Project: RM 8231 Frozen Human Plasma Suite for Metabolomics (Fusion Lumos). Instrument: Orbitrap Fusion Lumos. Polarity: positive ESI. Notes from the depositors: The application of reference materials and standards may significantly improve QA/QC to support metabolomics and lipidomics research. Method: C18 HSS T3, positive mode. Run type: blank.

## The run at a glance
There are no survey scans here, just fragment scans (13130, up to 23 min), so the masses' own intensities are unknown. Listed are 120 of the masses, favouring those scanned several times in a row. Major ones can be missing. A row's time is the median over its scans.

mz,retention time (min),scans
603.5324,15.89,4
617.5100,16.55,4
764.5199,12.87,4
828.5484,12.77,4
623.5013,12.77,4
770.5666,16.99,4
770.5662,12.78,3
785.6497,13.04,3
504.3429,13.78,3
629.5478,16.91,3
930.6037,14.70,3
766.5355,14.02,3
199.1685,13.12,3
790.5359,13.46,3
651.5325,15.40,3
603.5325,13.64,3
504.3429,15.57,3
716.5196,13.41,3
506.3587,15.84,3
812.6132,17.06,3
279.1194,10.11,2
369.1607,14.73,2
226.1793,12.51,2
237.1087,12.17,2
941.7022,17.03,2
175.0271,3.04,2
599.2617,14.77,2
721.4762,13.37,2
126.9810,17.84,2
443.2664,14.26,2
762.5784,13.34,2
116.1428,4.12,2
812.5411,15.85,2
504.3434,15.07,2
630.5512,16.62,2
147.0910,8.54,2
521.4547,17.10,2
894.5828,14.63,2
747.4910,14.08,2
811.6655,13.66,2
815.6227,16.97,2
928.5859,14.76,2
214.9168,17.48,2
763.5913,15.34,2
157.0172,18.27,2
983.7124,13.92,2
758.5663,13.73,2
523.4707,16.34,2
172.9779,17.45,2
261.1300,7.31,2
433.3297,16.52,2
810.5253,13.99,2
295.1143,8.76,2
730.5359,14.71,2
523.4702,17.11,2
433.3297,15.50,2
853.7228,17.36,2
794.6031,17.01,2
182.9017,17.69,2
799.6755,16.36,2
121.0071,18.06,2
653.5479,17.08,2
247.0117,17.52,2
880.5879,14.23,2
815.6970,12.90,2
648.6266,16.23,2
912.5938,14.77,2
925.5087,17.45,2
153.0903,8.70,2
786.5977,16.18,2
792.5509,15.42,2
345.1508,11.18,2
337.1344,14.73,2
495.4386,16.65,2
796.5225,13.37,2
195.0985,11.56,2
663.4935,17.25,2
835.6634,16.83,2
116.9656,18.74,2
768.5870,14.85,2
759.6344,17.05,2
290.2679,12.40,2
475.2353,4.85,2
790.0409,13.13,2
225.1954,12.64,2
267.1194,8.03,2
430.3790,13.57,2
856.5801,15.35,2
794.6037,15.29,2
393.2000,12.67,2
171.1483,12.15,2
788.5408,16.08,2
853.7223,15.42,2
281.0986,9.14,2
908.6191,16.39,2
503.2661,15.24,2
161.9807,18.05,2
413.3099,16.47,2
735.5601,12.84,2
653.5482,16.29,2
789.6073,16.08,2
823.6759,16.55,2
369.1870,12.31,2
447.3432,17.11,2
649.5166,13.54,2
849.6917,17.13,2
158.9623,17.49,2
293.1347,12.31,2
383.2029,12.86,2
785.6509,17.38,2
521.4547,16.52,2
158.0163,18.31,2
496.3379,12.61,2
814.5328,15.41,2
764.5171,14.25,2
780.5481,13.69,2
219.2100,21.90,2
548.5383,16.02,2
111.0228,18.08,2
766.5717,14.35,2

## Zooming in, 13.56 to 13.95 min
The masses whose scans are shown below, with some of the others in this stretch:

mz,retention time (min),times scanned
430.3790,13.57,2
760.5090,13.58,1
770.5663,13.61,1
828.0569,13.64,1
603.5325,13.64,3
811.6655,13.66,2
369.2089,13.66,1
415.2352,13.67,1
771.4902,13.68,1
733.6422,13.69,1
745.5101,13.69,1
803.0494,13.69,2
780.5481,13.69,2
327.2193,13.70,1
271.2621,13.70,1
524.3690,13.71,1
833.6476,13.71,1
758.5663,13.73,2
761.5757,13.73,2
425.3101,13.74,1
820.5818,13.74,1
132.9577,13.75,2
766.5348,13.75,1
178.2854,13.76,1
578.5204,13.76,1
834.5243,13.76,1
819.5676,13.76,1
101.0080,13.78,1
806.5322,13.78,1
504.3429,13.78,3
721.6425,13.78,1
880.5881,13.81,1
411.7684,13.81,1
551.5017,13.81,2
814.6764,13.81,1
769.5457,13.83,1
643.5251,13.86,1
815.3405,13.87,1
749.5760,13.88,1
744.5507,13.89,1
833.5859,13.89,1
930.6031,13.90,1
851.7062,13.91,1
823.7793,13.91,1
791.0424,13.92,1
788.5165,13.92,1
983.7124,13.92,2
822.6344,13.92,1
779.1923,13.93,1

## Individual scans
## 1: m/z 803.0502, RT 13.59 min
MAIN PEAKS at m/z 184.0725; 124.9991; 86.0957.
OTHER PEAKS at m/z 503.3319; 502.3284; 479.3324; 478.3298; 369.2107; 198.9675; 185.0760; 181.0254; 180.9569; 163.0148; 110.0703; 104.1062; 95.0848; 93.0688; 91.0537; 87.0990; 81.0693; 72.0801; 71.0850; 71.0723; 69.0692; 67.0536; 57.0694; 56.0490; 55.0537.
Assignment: Low-mass fragments fit 104.1062 C5H14NO+, 95.0848 C7H11+, 86.0957 C5H12N+, 81.0693 C6H9+, 67.0536 C5H7+. Formula: undetermined. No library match.

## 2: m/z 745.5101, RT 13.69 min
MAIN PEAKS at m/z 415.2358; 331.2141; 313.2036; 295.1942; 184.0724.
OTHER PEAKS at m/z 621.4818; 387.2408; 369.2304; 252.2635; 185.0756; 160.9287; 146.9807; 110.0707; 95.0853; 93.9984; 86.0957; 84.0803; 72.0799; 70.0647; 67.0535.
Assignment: Low-mass fragments fit 110.0707 C5H8N3+, 86.0957 C5H12N+, 84.0803 C5H10N+, 72.0799 C4H10N+, 70.0647 C4H8N+. Formula: undetermined. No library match.

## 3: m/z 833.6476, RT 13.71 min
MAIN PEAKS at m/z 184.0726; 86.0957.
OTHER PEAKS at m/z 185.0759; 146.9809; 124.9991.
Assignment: Peaks explained: 146.9809 C2H5NaO4P+, 86.0957 C5H12N+. Best ion formula, uncertain: C47H91N2NaO6P+.

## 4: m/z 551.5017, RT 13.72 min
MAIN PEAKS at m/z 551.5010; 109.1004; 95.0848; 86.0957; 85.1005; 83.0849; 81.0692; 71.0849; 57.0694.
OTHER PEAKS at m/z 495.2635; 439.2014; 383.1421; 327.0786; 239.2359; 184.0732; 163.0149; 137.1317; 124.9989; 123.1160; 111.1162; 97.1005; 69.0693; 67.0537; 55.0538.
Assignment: Low-mass fragments fit 95.0848 C7H11+, 86.0957 C5H12N+, 85.1005 C6H13+, 71.0849 C5H11+, 57.0694 C4H9+. Formula: undetermined. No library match.

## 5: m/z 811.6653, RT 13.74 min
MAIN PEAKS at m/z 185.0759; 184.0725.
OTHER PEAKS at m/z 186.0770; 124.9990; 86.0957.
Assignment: Assigned ions: 184.0725 C5H15NO4P+, 124.9990 C2H6O4P+, 86.0957 C5H12N+. SM 42:3;O2, C47H91N2O6P, [M+H]+; sphingomyelin by its class-specific fragments.

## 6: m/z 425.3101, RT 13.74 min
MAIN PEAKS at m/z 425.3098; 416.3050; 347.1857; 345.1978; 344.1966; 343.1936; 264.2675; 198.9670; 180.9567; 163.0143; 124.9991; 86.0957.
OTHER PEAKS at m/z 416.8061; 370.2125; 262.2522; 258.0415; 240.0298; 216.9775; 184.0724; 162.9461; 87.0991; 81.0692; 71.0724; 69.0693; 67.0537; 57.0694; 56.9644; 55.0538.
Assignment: Low-mass fragments fit 86.0957 C5H12N+, 81.0692 C6H9+, 67.0537 C5H7+, 57.0694 C4H9+, 55.0538 C4H7+. Formula: undetermined. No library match.

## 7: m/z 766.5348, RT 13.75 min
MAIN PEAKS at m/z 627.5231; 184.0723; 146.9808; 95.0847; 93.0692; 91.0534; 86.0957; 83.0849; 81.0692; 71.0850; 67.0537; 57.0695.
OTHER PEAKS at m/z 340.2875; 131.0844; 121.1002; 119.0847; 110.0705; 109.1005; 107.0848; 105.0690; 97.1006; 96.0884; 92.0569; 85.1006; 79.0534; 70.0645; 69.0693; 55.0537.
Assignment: The ion is C43H77NO8P+. Class: Glycerophospholipids. This scan alone may not settle the call.

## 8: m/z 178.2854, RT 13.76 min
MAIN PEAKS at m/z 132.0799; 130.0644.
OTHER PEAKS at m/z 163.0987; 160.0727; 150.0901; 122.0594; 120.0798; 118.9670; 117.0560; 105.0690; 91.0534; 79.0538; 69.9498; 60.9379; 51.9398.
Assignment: Formula: undetermined. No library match.

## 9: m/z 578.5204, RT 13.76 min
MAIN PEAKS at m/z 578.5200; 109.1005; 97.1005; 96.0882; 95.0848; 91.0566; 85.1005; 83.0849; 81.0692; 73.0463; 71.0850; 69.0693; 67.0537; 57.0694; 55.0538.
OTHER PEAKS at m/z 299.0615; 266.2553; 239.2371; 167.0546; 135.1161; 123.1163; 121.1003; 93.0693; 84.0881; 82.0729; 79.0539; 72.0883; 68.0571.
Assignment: Best ion formula, uncertain: C37H69O4+.

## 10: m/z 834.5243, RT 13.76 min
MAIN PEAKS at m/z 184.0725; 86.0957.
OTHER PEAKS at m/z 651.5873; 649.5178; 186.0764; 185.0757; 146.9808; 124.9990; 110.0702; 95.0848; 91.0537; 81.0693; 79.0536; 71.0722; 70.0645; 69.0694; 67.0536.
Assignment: Fragments: 184.0725 C5H15NO4P+, 124.9990 C2H6O4P+, 86.0957 C5H12N+. Likely formula C46H76NO10P ([M+H]+, ion C46H77NO10P+). Class: Glycerophospholipids.
Structure candidates for C46H76NO10P [M+H]+, most likely first:
CCCCCC(=O)C=CC=CCC=CCC=CCCCC(=O)OCC(COP(=O)([O-])OCC[N+](C)(C)C)OC(=O)CCCCCCCCc1oc(CCC)c(C)c1C: 10%
not listed: 90%

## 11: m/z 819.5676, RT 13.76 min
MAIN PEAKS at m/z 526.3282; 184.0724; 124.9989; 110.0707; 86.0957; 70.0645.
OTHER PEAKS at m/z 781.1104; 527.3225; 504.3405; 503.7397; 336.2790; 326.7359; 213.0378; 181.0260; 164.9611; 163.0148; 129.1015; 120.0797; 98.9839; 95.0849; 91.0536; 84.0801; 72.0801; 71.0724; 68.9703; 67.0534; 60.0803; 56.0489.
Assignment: Best ion formula, uncertain: C45H82NNaO8P+. The selected precursor is its M+1 isotope peak.

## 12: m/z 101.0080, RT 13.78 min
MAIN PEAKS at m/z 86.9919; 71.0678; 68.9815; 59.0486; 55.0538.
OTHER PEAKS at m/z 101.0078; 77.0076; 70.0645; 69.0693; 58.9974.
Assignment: Reads as magnesium adduct ion (MgC2H5O3+).

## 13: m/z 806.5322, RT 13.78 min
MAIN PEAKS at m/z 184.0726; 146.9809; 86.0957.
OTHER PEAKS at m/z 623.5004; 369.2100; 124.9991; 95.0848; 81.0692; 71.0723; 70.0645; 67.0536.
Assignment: Low-mass fragments fit 95.0848 C7H11+, 86.0957 C5H12N+, 81.0692 C6H9+. Formula: undetermined. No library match.

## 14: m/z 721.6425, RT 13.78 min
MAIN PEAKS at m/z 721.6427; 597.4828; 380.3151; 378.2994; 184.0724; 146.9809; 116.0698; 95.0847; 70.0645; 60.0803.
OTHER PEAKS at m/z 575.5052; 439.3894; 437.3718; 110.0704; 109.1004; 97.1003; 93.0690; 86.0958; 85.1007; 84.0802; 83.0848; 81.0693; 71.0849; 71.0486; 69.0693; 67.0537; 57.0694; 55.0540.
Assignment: Low-mass fragments fit 116.0698 C5H10NO2+, 95.0847 C7H11+, 81.0693 C6H9+, 70.0645 C4H8N+, 60.0803 C3H10N+. Commonly read as 70.0645 (proline immonium), though other structures fit. Formula: undetermined. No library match.

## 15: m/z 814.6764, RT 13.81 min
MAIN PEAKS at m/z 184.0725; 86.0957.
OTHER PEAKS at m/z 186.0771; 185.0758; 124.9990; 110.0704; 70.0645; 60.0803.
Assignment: Best ion formula, uncertain: C46H93N3O6P+. This ion alone may not settle the call.

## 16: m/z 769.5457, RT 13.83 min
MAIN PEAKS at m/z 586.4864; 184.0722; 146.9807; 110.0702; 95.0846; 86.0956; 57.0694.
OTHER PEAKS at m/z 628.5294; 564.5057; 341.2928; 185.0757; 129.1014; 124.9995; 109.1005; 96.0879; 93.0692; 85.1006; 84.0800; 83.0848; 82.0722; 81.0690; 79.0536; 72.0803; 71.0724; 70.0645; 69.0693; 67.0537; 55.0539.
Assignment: Low-mass fragments fit 110.0702 C5H8N3+, 95.0846 C7H11+, 86.0956 C5H12N+, 81.0690 C6H9+, 57.0694 C4H9+. Commonly read as 110.0702 (histidine immonium), though other structures fit. Formula: undetermined. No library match.

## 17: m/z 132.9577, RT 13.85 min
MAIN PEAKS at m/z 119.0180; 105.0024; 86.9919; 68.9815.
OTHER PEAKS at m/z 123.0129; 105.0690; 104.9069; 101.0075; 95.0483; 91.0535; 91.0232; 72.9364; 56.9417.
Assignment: Formula: undetermined. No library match.

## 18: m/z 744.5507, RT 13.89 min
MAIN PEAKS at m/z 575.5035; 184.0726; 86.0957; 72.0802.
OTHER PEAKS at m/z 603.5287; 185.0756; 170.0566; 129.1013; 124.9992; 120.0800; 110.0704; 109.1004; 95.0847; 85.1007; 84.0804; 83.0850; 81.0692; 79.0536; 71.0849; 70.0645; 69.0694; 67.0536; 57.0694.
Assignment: Peaks explained: 184.0726 C5H15NO4P+, 72.0802 C4H10N+. Best ion formula, uncertain: C41H79NO8P+. Class: Glycerophospholipids.

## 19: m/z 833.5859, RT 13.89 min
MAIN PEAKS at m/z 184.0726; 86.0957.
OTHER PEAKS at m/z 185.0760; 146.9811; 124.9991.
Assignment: The ion is C46H84NNaO8P+. The selected precursor is its M+1 isotope peak.

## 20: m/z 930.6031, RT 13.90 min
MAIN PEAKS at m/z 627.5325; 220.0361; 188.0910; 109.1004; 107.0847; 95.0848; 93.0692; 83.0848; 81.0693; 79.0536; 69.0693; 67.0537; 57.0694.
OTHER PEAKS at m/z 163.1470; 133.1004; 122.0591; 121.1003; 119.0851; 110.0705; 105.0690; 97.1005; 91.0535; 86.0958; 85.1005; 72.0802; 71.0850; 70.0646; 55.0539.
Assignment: Assigned ions: 627.5325 C41H71O4+, 95.0848 C7H11+, 81.0693 C6H9+, 67.0537 C5H7+. Tentatively CCCCCC=CCC=CCC=CCC=CCCCC(=O)OC(COC(=O)CCCCCCCCCCCCCCCCC)COP(=O)(O)OCCNCC1(O)OCC(O)C(O)C1O or a related isomer (C49H88NO13P, [M+H]+). Class: Glycerophospholipids.
Structure candidates for C49H88NO13P [M+H]+, most likely first:
CCCCCC=CCC=CCC=CCC=CCCCC(=O)OC(COC(=O)CCCCCCCCCCCCCCCCC)COP(=O)(O)OCCNCC1(O)OCC(O)C(O)C1O: 31%
not listed: 69%

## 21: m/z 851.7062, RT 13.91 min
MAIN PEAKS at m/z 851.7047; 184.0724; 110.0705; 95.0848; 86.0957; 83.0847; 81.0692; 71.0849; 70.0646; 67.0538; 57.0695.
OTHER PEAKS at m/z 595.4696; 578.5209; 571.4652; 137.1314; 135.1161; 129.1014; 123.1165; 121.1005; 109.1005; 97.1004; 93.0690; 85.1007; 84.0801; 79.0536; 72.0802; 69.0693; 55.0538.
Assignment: Low-mass fragments fit 95.0848 C7H11+, 86.0957 C5H12N+, 81.0692 C6H9+, 67.0538 C5H7+, 57.0695 C4H9+. Formula: undetermined. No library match.

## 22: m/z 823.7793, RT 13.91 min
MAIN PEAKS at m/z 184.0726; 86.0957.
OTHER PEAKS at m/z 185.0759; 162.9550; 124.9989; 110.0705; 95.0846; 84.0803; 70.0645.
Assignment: Low-mass fragments fit 110.0705 C5H8N3+, 95.0846 C7H11+, 86.0957 C5H12N+, 70.0645 C4H8N+. Formula: undetermined. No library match.

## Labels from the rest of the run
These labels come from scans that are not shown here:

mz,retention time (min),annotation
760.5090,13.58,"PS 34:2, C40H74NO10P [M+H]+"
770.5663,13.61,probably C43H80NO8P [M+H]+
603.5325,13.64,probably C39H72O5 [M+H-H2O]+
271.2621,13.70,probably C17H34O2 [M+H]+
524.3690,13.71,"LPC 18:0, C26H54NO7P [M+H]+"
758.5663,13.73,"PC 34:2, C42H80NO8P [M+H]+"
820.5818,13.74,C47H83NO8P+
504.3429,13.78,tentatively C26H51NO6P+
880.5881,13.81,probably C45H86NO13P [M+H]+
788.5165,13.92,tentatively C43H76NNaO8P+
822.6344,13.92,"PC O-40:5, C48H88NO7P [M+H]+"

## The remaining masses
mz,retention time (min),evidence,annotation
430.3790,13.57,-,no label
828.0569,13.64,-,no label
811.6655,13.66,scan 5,"SM 42:3;O2, C47H91N2O6P [M+H]+"
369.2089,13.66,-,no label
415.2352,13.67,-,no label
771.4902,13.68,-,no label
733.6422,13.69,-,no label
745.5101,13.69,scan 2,no label
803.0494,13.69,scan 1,no label
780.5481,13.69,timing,probably [M+Na]+ of the molecule that gives 758.5663 (PC 34:2)
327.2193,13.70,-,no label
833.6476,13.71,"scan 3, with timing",probably [M+Na]+ of the molecule that gives 811.6655 (SM 42:3;O2)
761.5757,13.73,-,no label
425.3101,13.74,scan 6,no label
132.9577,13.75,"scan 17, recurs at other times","no label (perhaps background, or a peak's tail)"
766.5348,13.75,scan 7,probably C43H77NO8P+
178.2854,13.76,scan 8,no label
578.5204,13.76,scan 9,perhaps an isotope peak of C37H69O4+
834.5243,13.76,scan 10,probably C46H76NO10P [M+H]+
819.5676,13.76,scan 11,perhaps an isotope peak of C45H82NNaO8P+
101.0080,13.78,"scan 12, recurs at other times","probably a magnesium adduct ion (perhaps background, or a peak's tail)"
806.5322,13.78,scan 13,no label
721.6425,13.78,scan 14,no label
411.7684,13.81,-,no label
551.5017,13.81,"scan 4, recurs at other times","no label (perhaps background, or a peak's tail)"
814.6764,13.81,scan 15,tentatively C46H93N3O6P+
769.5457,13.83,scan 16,no label
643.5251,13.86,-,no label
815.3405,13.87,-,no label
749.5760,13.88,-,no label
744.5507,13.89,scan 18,tentatively C41H79NO8P+
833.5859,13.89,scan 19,perhaps an isotope peak of C46H84NNaO8P+
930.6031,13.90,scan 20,"tentatively CCCCCC=CCC=CCC=CCC=CCCCC(=O)OC(COC(=O)CCCCCCCCCCCCCCCCC)COP(=O)(O)OCCNCC1(O)OCC(O)C(O)C1O or an isomer, C49H88NO13P [M+H]+"
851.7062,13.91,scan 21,no label
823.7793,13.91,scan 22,no label
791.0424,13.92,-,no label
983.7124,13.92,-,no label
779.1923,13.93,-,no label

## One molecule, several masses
- At 13.66 min, 2 masses probably come from one molecule, SM 42:3;O2 (C47H91N2O6P): 811.6655 [M+H]+ and 833.6476 [M+Na]+.
- At 13.73 min, 2 masses probably come from one molecule, PC 34:2 (C42H80NO8P): 758.5663 [M+H]+ and 780.5481 [M+Na]+.